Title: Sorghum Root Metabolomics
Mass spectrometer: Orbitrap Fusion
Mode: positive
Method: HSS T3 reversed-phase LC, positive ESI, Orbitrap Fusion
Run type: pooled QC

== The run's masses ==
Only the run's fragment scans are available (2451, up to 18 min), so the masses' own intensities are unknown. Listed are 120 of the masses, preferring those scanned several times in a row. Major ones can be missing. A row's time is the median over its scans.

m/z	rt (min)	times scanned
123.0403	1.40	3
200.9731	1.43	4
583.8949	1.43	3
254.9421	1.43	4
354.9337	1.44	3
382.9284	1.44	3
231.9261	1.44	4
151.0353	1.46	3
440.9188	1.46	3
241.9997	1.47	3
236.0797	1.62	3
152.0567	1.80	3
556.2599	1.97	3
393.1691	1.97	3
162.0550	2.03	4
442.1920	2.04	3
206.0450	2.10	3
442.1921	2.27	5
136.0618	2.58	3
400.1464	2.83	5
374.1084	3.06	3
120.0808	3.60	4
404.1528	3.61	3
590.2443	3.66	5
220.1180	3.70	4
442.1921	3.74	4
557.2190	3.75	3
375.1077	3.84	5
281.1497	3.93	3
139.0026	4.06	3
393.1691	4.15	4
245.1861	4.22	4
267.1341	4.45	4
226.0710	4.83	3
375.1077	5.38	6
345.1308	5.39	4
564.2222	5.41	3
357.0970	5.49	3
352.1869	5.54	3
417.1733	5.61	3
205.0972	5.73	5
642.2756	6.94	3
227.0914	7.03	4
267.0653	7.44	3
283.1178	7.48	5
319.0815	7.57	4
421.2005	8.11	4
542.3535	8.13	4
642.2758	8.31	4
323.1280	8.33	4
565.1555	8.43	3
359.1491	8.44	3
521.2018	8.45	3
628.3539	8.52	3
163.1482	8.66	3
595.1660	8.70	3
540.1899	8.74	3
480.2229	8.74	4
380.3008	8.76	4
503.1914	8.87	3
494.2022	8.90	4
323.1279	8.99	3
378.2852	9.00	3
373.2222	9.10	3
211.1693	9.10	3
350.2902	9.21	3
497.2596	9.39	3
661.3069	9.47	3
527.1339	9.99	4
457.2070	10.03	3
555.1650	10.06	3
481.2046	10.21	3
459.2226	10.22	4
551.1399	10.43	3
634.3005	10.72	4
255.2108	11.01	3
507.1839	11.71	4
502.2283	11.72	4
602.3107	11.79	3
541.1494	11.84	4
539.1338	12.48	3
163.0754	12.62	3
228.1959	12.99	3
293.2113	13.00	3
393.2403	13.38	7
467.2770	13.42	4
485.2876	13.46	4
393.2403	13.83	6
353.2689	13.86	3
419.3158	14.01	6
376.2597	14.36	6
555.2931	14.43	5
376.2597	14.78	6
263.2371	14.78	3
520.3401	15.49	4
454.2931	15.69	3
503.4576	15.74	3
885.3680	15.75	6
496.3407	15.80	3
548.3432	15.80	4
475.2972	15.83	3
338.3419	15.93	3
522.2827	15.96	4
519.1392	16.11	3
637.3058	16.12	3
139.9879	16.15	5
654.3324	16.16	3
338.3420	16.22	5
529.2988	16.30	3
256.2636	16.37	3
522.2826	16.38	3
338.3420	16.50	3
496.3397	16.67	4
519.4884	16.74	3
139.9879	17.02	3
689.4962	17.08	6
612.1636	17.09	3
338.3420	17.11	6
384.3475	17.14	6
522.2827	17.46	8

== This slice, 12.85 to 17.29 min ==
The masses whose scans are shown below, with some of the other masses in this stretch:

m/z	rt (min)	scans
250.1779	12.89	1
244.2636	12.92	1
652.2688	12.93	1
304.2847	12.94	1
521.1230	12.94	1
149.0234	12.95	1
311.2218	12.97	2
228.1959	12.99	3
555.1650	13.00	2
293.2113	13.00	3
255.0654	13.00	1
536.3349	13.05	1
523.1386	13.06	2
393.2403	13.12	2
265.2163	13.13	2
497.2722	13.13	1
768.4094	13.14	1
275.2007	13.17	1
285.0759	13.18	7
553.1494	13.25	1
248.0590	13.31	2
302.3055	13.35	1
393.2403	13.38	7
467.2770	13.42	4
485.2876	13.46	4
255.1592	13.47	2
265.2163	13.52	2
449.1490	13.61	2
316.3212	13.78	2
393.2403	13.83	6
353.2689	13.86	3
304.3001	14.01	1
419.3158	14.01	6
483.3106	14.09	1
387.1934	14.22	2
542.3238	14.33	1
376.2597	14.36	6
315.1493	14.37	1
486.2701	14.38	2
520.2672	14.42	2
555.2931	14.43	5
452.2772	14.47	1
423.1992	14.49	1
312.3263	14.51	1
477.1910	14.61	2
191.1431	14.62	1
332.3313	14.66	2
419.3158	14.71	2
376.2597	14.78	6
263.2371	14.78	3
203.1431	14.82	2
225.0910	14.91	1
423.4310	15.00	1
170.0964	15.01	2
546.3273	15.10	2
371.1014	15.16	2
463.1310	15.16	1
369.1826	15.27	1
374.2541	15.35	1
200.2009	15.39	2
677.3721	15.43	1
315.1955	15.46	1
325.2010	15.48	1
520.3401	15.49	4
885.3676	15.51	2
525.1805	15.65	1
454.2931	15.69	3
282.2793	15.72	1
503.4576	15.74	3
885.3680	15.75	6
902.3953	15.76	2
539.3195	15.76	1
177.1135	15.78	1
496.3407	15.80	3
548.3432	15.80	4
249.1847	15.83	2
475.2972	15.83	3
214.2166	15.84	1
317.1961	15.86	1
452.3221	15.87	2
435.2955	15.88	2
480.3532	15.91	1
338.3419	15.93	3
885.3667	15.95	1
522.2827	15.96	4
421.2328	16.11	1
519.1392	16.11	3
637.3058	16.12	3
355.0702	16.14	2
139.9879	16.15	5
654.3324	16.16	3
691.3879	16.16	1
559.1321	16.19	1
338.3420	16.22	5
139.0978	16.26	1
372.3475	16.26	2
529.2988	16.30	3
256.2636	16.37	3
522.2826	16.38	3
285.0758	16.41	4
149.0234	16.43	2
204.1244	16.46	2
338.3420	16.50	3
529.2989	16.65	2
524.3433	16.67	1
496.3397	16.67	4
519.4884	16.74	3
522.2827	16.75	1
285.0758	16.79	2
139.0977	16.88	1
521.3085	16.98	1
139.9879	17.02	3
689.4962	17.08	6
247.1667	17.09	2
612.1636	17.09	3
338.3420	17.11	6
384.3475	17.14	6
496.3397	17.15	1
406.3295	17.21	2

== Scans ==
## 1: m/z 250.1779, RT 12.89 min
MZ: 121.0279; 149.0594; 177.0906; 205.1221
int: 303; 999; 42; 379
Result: Composition C13H25NNaO2+; not identified further. This ion alone may not settle the call. Much of the strong signal is not assigned to this ion.

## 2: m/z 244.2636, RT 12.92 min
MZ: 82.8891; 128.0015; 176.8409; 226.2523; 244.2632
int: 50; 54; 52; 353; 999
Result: C15H34NO+; most likely C15H33NO as [M+H]+. No structure assigned.
Fragment ions: 244.2632 = C15H34NO+ (precursor) | 226.2523 = C15H32N+ loss of H2O

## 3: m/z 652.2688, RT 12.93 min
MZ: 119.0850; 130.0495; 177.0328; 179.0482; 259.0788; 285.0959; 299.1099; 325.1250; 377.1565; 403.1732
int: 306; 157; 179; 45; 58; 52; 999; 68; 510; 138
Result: By mass alone: 130.0495 C5H8NO3+, 119.0850 C9H11+. Ranked ion formulas (unconfirmed): C34H42N3O8S+, score 0.12. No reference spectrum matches.

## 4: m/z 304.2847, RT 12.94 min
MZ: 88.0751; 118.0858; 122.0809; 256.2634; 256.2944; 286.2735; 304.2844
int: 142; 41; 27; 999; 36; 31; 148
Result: [M+H]+ of C17H37NO3; a weak lead is N,N-bis(2-hydroxyethyl)tridecan-1-amine oxide, CCCCCCCCCCCCC[N+]([O-])(CCO)CCO or something close to it.
Fragment ions: 304.2844 = C17H38NO3+ (precursor) | 256.2634 = C16H34NO+ loss of CH4O2 | 118.0858 = C5H12NO2+ | 88.0751 = C4H10NO+

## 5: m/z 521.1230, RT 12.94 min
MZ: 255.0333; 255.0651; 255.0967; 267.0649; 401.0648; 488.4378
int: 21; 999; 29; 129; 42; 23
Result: Best ion formula, uncertain: C31H21O8+.
Fragment ions: 401.0648 = C23H13O7+ | 267.0649 = C16H11O4+ | 255.0651 = C15H11O4+

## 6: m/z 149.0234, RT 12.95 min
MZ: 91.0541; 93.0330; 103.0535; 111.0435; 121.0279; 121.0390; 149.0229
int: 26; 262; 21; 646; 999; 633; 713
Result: Composition C8H5O3+; not identified further.

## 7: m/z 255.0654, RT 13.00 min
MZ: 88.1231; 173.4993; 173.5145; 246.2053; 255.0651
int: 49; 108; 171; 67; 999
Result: Best ion formula, uncertain: C15H11O4+. Possibly formed in the source.

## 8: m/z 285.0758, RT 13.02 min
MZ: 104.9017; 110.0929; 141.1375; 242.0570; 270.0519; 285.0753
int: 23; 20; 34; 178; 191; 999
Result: Composition C16H13O5+; not identified further.
Fragment ions: 285.0753 = C16H13O5+ (precursor) | 270.0519 = C15H10O5+• | 242.0570 = C14H10O4+•
Candidates for C16H13O5 [M]+, with the chance of each: 2-(3-hydroxy-4-methoxyphenyl)chromenylium-5,7-diol, COc1ccc(-c2ccc3c(O)cc(O)cc3[o+]2)cc1O 0.26 | 2-(4-hydroxyphenyl)-3-methoxychromenylium-5,7-diol, COc1cc2c(O)cc(O)cc2[o+]c1-c1ccc(O)cc1 0.03 | not listed 0.71

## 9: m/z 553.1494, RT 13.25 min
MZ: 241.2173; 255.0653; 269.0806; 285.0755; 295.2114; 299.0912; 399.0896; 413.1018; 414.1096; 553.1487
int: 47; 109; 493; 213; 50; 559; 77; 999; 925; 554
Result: Formula only (level 4): C23H26FN4O9P, [M+H]+.
Fragment ions: 553.1487 = C23H27FN4O9P+ (precursor) | 399.0896 = C20H17FN2O4P+

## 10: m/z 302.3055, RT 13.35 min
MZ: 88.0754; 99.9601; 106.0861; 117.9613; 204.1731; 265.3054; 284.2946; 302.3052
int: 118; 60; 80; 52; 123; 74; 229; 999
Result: Composition C18H40NO2+; not identified further.
Fragment ions: 302.3052 = C18H40NO2+ (precursor) | 284.2946 = C18H38NO+ loss of H2O

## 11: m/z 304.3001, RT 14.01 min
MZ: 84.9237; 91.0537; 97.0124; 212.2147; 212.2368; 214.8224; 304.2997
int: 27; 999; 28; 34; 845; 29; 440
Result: Composition C21H38N+; not identified further. Class: Benzene and substituted derivatives.
Fragment ions: 304.2997 = C21H38N+ (precursor) | 212.2368 = C14H30N+ loss of C7H8 | 91.0537 = C7H7+

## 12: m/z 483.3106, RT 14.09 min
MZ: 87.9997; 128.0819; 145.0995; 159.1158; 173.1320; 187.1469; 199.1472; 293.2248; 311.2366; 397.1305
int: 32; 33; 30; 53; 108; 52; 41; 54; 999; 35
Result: Composition C30H43O5+; not identified further.
Fragment ions: 311.2366 = C22H31O+ | 293.2248 = C22H29+ | 199.1472 = C15H19+ | 187.1469 = C14H19+ | 173.1320 = C13H17+ | 159.1158 = C12H15+

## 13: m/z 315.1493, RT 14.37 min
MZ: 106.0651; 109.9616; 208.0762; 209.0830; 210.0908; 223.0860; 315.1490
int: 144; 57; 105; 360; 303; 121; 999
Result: C21H19N2O+; most likely C21H18N2O as [M+H]+. No structure assigned.
Fragment ions: 315.1490 = C21H19N2O+ (precursor) | 223.0860 = C14H11N2O+ loss of C7H8 | 210.0908 = C14H12NO+ | 209.0830 = C14H11NO+• | 106.0651 = C7H8N+

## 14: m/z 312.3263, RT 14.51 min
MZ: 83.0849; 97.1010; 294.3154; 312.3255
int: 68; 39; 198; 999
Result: Composition C20H42NO+; not identified further.
Fragment ions: 312.3255 = C20H42NO+ (precursor) | 294.3154 = C20H40N+ loss of H2O | 97.1010 = C7H13+ | 83.0849 = C6H11+
Candidates for C20H41NO [M+H]+, with the chance of each: 2-[[(Z)-octadec-9-enyl]amino]ethanol, CCCCCCCCC=CCCCCCCCCNCCO 0.11 | not listed 0.89

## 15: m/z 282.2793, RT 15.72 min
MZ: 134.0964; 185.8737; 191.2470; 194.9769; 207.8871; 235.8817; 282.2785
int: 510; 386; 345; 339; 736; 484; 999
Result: Best ion formula, uncertain: C18H36NO+.

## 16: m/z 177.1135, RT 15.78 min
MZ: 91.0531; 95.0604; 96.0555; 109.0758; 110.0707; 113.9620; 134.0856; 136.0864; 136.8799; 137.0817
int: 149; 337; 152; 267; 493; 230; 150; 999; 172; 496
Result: Composition C9H13N4+; not identified further.
Fragment ions: 137.0817 = C6H9N4+ loss of C3H4 | 136.0864 = C7H10N3+ loss of C2H3N | 110.0707 = C5H8N3+ loss of C4H5N | 109.0758 = C6H9N2+ loss of C3H4N2 | 96.0555 = C4H6N3+ loss of C5H7N | 95.0604 = C5H7N2+ loss of C4H6N2 | 91.0531 = C7H7+ loss of C2H6N4

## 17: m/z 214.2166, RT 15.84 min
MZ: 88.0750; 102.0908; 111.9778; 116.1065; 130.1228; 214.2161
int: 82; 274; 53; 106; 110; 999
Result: C13H28NO+; most likely C13H27NO as [M+H]+. No structure assigned. Class: Fatty Acyls.
Fragment ions: 214.2161 = C13H28NO+ (precursor) | 130.1228 = C7H16NO+ loss of C6H12 | 116.1065 = C6H14NO+ loss of C7H14 | 102.0908 = C5H12NO+ | 88.0750 = C4H10NO+
Candidates for C13H27NO [M+H]+, with the chance of each: N-methyldodecanamide, CCCCCCCCCCCC(=O)NC 0.13 | Tridecanamide, CCCCCCCCCCCCC(N)=O 0.06 | not listed 0.81

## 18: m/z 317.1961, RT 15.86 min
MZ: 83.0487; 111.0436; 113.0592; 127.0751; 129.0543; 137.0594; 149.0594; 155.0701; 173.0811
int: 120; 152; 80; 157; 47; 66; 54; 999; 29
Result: Best ion formula, uncertain: C16H29O6+.
Fragment ions: 155.0701 = C8H11O3+ | 149.0594 = C9H9O2+ | 137.0594 = C8H9O2+ | 129.0543 = C6H9O3+ | 127.0751 = C7H11O2+ | 113.0592 = C6H9O2+ | 111.0436 = C6H7O2+ | 83.0487 = C5H7O+
Candidates for C16H30O7 [M+H-H2O]+, with the chance of each: 6-[2-[2-(2-butoxyethoxy)ethoxy]ethoxy]-6-oxohexanoic acid, CCCCOCCOCCOCCOC(=O)CCCCC(=O)O 0.18 | CCCCOCCOCCOC(=O)CCCCC(=O)OCCO (in silico) 0.06 | not listed 0.76

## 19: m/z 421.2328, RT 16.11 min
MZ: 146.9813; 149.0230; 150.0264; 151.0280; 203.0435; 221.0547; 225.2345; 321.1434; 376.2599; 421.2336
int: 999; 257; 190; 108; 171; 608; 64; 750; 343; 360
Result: Putatively Tri(butoxyethyl)phosphate (C18H39O7P, [M+Na]+): CCCCOCCOP(=O)(OCCOCCCC)OCCOCCCC. Compound class: Organic phosphoric acids and derivatives.
Fragment ions: 421.2336 = C18H39NaO7P+ (precursor) | 321.1434 = C12H27NaO6P+ | 221.0547 = C6H15NaO5P+ | 203.0435 = C6H13NaO4P+ | 146.9813 = C2H5NaO4P+

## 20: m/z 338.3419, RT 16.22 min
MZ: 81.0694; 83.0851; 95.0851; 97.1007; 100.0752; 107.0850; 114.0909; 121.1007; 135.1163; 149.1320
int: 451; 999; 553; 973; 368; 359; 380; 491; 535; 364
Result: C22H44NO+; most likely C22H43NO as [M+H]+. No structure assigned. Class: Fatty Acyls.
Fragment ions: 149.1320 = C11H17+ | 135.1163 = C10H15+ | 121.1007 = C9H13+ | 114.0909 = C6H12NO+ | 107.0850 = C8H11+ | 100.0752 = C5H10NO+ | 97.1007 = C7H13+ | 95.0851 = C7H11+ | 83.0851 = C6H11+ | 81.0694 = C6H9+

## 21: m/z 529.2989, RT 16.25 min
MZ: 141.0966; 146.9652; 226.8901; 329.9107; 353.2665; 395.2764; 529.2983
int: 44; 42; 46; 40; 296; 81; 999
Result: C25H46NaO10+; most likely C25H46O10 as [M+Na]+. No structure assigned. A better scan would help confirm this.
Fragment ions: 529.2983 = C25H46NaO10+ (precursor) | 395.2764 = C21H40NaO5+ | 353.2665 = C21H37O4+

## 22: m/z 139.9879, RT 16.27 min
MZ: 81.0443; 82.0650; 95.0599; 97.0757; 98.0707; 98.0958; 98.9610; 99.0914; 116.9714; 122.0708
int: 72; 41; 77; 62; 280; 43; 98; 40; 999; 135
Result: No formula scored well. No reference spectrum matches.

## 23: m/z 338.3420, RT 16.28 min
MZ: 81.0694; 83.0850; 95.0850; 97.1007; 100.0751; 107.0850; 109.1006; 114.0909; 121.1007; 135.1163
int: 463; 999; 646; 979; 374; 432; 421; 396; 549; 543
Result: C22H44NO+; most likely C22H43NO as [M+H]+. No structure assigned. Class: Fatty Acyls.
Fragment ions: 135.1163 = C10H15+ | 121.1007 = C9H13+ | 114.0909 = C6H12NO+ | 109.1006 = C8H13+ | 107.0850 = C8H11+ | 100.0751 = C5H10NO+ | 97.1007 = C7H13+ | 95.0850 = C7H11+ | 83.0850 = C6H11+ | 81.0694 = C6H9+

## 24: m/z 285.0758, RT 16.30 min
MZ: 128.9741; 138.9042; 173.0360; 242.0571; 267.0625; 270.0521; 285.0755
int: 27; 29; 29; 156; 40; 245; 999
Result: [M+H]+ of C16H12O5; a weak lead is Acacetin, COc1ccc(-c2cc(=O)c3c(O)cc(O)cc3o2)cc1 or something close to it.
Fragment ions: 285.0755 = C16H13O5+ (precursor) | 270.0521 = C15H10O5+• | 242.0571 = C14H10O4+•
Candidates for C16H12O5 [M+H]+, with the chance of each: Acacetin, COc1ccc(-c2cc(=O)c3c(O)cc(O)cc3o2)cc1 0.21 | Genkwanin, COc1cc(O)c2c(=O)cc(-c3ccc(O)cc3)oc2c1 0.08 | not listed 0.71

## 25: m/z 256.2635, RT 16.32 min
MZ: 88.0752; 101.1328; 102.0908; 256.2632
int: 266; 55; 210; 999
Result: [M+H]+ of C16H33NO; a weak lead is Palmitamide, CCCCCCCCCCCCCCCC(N)=O or something close to it.
Fragment ions: 256.2632 = C16H34NO+ (precursor) | 102.0908 = C5H12NO+ | 101.1328 = C7H17+ | 88.0752 = C4H10NO+
Candidates for C16H33NO [M+H]+, with the chance of each: Palmitamide, CCCCCCCCCCCCCCCC(N)=O 0.36 | N-(12-methyltridecyl)acetamide, CC(=O)NCCCCCCCCCCCC(C)C 0.04 | N-tetradecylacetamide, CCCCCCCCCCCCCCNC(C)=O 0.03 | not listed 0.57

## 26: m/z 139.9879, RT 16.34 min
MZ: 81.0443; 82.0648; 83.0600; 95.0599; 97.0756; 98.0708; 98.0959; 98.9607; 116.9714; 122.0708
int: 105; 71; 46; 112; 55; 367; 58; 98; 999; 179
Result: No formula scored well. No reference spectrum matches.

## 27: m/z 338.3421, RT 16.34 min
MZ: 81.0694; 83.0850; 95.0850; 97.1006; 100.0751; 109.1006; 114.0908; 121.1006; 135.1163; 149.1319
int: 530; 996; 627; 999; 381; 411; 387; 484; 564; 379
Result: C22H44NO+; most likely C22H43NO as [M+H]+. No structure assigned. Class: Fatty Acyls.
Fragment ions: 149.1319 = C11H17+ | 135.1163 = C10H15+ | 121.1006 = C9H13+ | 114.0908 = C6H12NO+ | 109.1006 = C8H13+ | 100.0751 = C5H10NO+ | 97.1006 = C7H13+ | 95.0850 = C7H11+ | 83.0850 = C6H11+ | 81.0694 = C6H9+

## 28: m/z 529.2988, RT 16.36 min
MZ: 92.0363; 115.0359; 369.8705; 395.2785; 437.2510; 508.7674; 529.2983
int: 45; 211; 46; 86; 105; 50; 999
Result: C25H46NaO10+; most likely C25H46O10 as [M+Na]+. No structure assigned. A better scan would help confirm this.
Fragment ions: 529.2983 = C25H46NaO10+ (precursor) | 437.2510 = C24H37O7+ | 395.2785 = C23H39O5+ | 115.0359 = C3H8NaO3+

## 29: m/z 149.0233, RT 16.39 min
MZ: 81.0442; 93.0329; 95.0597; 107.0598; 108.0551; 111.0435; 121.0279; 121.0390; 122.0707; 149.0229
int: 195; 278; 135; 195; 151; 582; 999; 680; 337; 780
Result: Composition C8H5O3+; not identified further. Much of the strong signal is not assigned to this ion.

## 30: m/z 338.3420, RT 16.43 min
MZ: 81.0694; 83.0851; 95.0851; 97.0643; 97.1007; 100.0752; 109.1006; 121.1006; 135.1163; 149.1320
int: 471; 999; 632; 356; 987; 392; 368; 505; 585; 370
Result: C22H44NO+; most likely C22H43NO as [M+H]+. No structure assigned. Class: Fatty Acyls.
Fragment ions: 149.1320 = C11H17+ | 135.1163 = C10H15+ | 121.1006 = C9H13+ | 109.1006 = C8H13+ | 100.0752 = C5H10NO+ | 97.1007 = C7H13+ | 97.0643 = C6H9O+ | 95.0851 = C7H11+ | 83.0851 = C6H11+ | 81.0694 = C6H9+

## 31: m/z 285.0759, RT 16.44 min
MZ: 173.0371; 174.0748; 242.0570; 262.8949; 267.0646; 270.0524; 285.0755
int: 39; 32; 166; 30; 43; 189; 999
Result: Composition C16H13O5+; not identified further.

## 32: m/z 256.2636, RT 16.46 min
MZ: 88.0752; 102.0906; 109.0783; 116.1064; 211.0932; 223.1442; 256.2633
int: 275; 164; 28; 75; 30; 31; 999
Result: Likely Palmitamide, CCCCCCCCCCCCCCCC(N)=O or a close isomer (C16H33NO, [M+H]+). Class: Fatty Acyls.
Fragment ions: 256.2633 = C16H34NO+ (precursor) | 116.1064 = C6H14NO+ | 102.0906 = C5H12NO+ | 88.0752 = C4H10NO+

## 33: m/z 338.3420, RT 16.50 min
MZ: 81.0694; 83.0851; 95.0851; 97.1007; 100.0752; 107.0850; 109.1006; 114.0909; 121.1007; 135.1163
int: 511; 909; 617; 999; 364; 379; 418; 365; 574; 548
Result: C22H44NO+; most likely C22H43NO as [M+H]+. No structure assigned. Class: Fatty Acyls.
Fragment ions: 135.1163 = C10H15+ | 121.1007 = C9H13+ | 114.0909 = C6H12NO+ | 109.1006 = C8H13+ | 107.0850 = C8H11+ | 100.0752 = C5H10NO+ | 97.1007 = C7H13+ | 95.0851 = C7H11+ | 83.0851 = C6H11+ | 81.0694 = C6H9+

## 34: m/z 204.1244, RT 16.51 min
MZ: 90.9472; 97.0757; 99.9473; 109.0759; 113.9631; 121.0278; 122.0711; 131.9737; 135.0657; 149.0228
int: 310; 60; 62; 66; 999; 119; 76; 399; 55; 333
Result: By mass alone: 135.0657 C6H7N4+, 122.0711 C6H8N3+, 109.0759 C6H9N2+, 97.0757 C5H9N2+. No formula scored well. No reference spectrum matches.

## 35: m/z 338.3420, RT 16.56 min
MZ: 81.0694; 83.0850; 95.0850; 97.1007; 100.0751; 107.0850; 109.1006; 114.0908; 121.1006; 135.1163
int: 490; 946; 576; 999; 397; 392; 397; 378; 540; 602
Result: C22H44NO+; most likely C22H43NO as [M+H]+. No structure assigned. Class: Fatty Acyls.
Fragment ions: 135.1163 = C10H15+ | 121.1006 = C9H13+ | 114.0908 = C6H12NO+ | 109.1006 = C8H13+ | 107.0850 = C8H11+ | 100.0751 = C5H10NO+ | 97.1007 = C7H13+ | 95.0850 = C7H11+ | 83.0850 = C6H11+ | 81.0694 = C6H9+

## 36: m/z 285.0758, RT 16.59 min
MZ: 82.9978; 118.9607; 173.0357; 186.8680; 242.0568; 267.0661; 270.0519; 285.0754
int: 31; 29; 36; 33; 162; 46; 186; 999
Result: [M+H]+ of C16H12O5; a weak lead is Acacetin, COc1ccc(-c2cc(=O)c3c(O)cc(O)cc3o2)cc1 or something close to it.
Fragment ions: 285.0754 = C16H13O5+ (precursor) | 270.0519 = C15H10O5+• | 242.0568 = C14H10O4+•
Candidates for C16H12O5 [M+H]+, with the chance of each: Acacetin, COc1ccc(-c2cc(=O)c3c(O)cc(O)cc3o2)cc1 0.20 | Genkwanin, COc1cc(O)c2c(=O)cc(-c3ccc(O)cc3)oc2c1 0.08 | not listed 0.72

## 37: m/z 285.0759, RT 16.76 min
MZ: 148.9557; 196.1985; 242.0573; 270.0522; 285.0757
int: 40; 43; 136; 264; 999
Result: Composition C16H13O5+; not identified further.
Fragment ions: 285.0757 = C16H13O5+ (precursor) | 270.0522 = C15H10O5+• | 242.0573 = C14H10O4+•
Candidates for C16H13O5 [M]+, with the chance of each: 2-(3-hydroxy-4-methoxyphenyl)chromenylium-5,7-diol, COc1ccc(-c2ccc3c(O)cc(O)cc3[o+]2)cc1O 0.26 | 4-(7-hydroxy-5-methoxychromenylium-2-yl)benzene-1,2-diol, COc1cc(O)cc2[o+]c(-c3ccc(O)c(O)c3)ccc12 0.05 | not listed 0.69

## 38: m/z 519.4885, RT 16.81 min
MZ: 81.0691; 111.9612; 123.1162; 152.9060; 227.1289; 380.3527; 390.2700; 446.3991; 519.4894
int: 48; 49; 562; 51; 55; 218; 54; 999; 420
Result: C33H63N2O2+; most likely C33H62N2O2 as [M+H]+. No structure assigned.

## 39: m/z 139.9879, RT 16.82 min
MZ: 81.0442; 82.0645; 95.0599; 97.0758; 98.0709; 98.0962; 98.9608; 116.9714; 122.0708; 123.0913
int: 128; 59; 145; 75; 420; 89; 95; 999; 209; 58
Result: No formula scored well. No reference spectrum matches.

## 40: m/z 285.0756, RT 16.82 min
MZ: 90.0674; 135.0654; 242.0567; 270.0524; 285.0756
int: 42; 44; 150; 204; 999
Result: C16H13O5+; most likely C16H12O5 as [M+H]+. No structure assigned.

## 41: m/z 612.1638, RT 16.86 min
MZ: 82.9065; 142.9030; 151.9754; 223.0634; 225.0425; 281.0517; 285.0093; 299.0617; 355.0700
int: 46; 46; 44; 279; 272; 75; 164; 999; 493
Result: Reads as siloxane background ion.

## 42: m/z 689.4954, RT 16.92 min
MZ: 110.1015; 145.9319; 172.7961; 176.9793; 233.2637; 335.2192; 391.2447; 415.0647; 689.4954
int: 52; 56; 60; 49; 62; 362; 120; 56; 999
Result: Best ion formula, uncertain: C39H70NaO8+. A better scan would help confirm this.

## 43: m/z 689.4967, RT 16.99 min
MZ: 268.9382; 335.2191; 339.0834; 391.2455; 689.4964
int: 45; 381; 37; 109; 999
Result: Best ion formula, uncertain: C39H70NaO8+. A better scan would help confirm this.

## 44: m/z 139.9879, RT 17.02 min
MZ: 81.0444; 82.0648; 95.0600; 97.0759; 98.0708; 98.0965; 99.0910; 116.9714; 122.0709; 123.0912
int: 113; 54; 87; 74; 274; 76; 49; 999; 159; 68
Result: No formula scored well. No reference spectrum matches.

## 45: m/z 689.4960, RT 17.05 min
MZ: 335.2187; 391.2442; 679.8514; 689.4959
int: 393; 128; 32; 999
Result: C39H70NaO8+; most likely C39H70O8 as [M+Na]+. No structure assigned. A better scan would help confirm this.
Fragment ions: 689.4959 = C39H70NaO8+ (precursor) | 391.2442 = C21H36NaO5+ | 335.2187 = C18H32NaO4+

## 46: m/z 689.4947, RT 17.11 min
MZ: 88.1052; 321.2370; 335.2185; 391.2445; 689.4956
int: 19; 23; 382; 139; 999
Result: C39H70NaO8+; most likely C39H70O8 as [M+Na]+. No structure assigned.
Fragment ions: 689.4956 = C39H70NaO8+ (precursor) | 391.2445 = C21H36NaO5+ | 335.2185 = C18H32NaO4+

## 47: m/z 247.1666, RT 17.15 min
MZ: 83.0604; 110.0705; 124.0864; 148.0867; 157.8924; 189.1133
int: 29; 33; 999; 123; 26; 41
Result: Best ion formula, uncertain: C12H19N6+.
Fragment ions: 189.1133 = C10H13N4+ loss of C2H6N2 | 148.0867 = C8H10N3+ loss of C4H9N3 | 124.0864 = C6H10N3+

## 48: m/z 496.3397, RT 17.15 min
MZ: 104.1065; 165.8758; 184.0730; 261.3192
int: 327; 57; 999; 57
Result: Composition C24H51NO7P+; not identified further. Class: Glycerophospholipids.
Fragment ions: 184.0730 = C5H15NO4P+ | 104.1065 = C5H14NO+

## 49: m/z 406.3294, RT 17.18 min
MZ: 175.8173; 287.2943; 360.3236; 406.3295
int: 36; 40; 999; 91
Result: Best ion formula, uncertain: C23H45NNaO3+.

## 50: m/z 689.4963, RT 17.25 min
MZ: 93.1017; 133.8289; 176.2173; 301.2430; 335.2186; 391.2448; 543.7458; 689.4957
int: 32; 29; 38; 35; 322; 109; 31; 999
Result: C39H70NaO8+; most likely C39H70O8 as [M+Na]+. No structure assigned. A better scan would help confirm this.
Fragment ions: 689.4957 = C39H70NaO8+ (precursor) | 391.2448 = C21H36NaO5+ | 335.2186 = C18H32NaO4+

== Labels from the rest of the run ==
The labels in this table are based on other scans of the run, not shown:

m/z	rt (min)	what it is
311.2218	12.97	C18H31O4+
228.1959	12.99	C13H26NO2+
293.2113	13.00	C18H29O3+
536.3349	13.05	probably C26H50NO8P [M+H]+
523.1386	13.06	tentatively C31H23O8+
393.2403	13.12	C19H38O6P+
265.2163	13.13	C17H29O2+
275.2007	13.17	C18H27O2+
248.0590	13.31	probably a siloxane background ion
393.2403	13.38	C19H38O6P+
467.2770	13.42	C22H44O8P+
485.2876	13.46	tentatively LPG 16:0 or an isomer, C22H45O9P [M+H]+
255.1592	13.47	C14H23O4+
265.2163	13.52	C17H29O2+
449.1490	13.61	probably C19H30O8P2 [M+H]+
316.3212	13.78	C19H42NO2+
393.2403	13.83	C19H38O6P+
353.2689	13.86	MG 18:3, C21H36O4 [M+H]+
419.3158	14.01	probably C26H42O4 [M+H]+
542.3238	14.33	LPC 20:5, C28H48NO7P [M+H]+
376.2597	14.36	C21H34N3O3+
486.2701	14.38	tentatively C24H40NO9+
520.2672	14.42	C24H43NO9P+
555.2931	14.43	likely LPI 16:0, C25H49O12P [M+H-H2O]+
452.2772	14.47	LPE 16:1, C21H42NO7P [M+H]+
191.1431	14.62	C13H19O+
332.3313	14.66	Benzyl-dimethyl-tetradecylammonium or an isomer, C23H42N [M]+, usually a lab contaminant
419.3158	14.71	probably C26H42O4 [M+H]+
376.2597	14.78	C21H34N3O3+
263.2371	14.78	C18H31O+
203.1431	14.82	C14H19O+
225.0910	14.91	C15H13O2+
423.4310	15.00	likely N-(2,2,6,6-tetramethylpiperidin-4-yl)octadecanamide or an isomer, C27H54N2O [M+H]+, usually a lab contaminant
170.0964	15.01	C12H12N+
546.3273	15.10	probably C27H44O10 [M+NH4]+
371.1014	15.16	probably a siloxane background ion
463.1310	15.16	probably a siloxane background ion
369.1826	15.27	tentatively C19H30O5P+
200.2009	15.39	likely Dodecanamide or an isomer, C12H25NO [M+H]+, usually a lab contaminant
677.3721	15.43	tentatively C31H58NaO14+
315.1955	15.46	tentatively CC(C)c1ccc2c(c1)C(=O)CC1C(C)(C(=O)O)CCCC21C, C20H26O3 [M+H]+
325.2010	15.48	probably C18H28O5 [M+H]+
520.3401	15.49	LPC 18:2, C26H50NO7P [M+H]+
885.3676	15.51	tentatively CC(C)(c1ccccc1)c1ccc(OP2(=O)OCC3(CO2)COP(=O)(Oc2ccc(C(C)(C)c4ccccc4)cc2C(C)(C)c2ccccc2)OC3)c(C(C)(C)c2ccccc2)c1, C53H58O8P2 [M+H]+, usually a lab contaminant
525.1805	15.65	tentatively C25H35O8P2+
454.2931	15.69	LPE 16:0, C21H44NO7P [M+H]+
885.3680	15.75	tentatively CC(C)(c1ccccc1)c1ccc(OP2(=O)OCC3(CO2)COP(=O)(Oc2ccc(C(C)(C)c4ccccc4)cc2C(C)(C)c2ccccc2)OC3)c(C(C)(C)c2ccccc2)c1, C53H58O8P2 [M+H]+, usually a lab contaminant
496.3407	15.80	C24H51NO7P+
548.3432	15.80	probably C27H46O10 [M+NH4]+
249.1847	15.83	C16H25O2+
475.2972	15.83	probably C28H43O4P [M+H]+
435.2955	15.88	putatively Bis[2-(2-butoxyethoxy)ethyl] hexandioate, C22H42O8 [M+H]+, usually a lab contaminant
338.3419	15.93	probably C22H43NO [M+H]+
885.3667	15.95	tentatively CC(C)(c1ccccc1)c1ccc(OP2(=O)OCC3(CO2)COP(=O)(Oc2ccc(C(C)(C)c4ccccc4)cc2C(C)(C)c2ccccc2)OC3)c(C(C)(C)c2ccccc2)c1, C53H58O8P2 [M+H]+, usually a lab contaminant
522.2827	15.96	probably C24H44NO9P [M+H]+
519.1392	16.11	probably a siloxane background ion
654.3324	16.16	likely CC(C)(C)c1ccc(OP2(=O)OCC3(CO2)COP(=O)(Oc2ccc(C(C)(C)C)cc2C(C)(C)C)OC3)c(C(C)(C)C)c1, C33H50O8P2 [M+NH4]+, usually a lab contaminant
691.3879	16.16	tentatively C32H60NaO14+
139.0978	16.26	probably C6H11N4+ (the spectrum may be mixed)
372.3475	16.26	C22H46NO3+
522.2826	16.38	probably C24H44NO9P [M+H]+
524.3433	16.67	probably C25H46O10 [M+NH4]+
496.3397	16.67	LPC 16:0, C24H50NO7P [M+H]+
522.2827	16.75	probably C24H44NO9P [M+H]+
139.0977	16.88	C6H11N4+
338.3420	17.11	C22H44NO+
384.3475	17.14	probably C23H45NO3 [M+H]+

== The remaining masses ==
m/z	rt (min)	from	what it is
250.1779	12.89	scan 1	probably C13H25NNaO2+ (the spectrum may be mixed)
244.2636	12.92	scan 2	probably C15H33NO [M+H]+
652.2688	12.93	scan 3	unknown
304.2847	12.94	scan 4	tentatively N,N-bis(2-hydroxyethyl)tridecan-1-amine oxide or an isomer, C17H37NO3 [M+H]+, usually a lab contaminant
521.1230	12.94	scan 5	tentatively C31H21O8+
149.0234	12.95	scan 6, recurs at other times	probably C8H5O3+ (perhaps background, or a peak's tail)
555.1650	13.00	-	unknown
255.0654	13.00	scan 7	tentatively C15H11O4+
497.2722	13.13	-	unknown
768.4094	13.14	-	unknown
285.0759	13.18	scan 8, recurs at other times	C16H13O5+ (perhaps background, or a peak's tail)
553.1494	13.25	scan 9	probably C23H26FN4O9P [M+H]+
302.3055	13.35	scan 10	C18H40NO2+
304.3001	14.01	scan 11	C21H38N+
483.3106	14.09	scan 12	C30H43O5+
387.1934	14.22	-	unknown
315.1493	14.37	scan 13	probably C21H18N2O [M+H]+
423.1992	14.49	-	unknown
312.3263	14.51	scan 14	C20H42NO+
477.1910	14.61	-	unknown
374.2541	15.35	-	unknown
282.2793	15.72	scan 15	tentatively C18H36NO+
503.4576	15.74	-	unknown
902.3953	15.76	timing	probably [M+NH4]+ of the molecule that gives 885.3680 (C53H58O8P2), usually a lab contaminant
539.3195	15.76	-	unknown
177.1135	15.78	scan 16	C9H13N4+
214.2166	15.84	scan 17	probably C13H27NO [M+H]+
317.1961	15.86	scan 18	tentatively C16H29O6+
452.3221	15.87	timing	probably [M+NH4]+ of the molecule that gives 435.2955 (putatively Bis[2-(2-butoxyethoxy)ethyl] hexandioate), usually a lab contaminant
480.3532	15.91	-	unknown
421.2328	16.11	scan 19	putatively Tri(butoxyethyl)phosphate, C18H39O7P [M+Na]+, usually a lab contaminant
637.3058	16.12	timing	probably [M+H]+ of the molecule that gives 654.3324 (C33H50O8P2), usually a lab contaminant
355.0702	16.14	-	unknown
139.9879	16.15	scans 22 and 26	unknown
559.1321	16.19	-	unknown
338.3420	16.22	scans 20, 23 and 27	probably C22H43NO [M+H]+
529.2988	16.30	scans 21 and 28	probably C25H46O10 [M+Na]+
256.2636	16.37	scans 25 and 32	likely Palmitamide or an isomer, C16H33NO [M+H]+, usually a lab contaminant
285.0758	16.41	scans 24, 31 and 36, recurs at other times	tentatively Acacetin or an isomer, C16H12O5 [M+H]+ (perhaps background, or a peak's tail)
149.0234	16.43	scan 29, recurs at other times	probably C8H5O3+ (the spectrum may be mixed) (perhaps background, or a peak's tail)
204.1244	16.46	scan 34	unknown
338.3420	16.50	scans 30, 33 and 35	probably C22H43NO [M+H]+
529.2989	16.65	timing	probably [M+Na]+ of the molecule that gives 524.3433 (C25H46O10)
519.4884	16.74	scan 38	probably C33H62N2O2 [M+H]+
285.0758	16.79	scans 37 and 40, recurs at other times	probably C16H12O5 [M+H]+ (perhaps background, or a peak's tail)
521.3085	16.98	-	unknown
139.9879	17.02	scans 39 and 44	unknown
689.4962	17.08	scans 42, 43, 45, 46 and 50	probably C39H70O8 [M+Na]+
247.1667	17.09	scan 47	tentatively C12H19N6+
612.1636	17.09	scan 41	probably a siloxane background ion
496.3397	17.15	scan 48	C24H51NO7P+
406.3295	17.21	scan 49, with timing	probably [M+Na]+ of the molecule that gives 384.3475 (C23H45NO3)

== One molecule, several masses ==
- At 15.75 min, 2 masses probably come from one molecule, tentatively CC(C)(c1ccccc1)c1ccc(OP2(=O)OCC3(CO2)COP(=O)(Oc2ccc(C(C)(C)c4ccccc4)cc2C(C)(C)c2ccccc2)OC3)c(C(C)(C)c2ccccc2)c1 (C53H58O8P2), usually a lab contaminant: 885.3680 [M+H]+ and 902.3953 [M+NH4]+.
- At 15.88 min, 2 masses probably come from one molecule, putatively Bis[2-(2-butoxyethoxy)ethyl] hexandioate (C22H42O8), usually a lab contaminant: 435.2955 [M+H]+ and 452.3221 [M+NH4]+.
- At 16.16 min, 2 masses probably come from one molecule, likely CC(C)(C)c1ccc(OP2(=O)OCC3(CO2)COP(=O)(Oc2ccc(C(C)(C)C)cc2C(C)(C)C)OC3)c(C(C)(C)C)c1 (C33H50O8P2), usually a lab contaminant: 654.3324 [M+NH4]+ and 637.3058 [M+H]+.
- At 16.67 min, 2 masses probably come from one molecule, C25H46O10: 524.3433 [M+NH4]+ and 529.2989 [M+Na]+.
- At 17.14 min, 2 masses probably come from one molecule, C23H45NO3: 384.3475 [M+H]+ and 406.3295 [M+Na]+.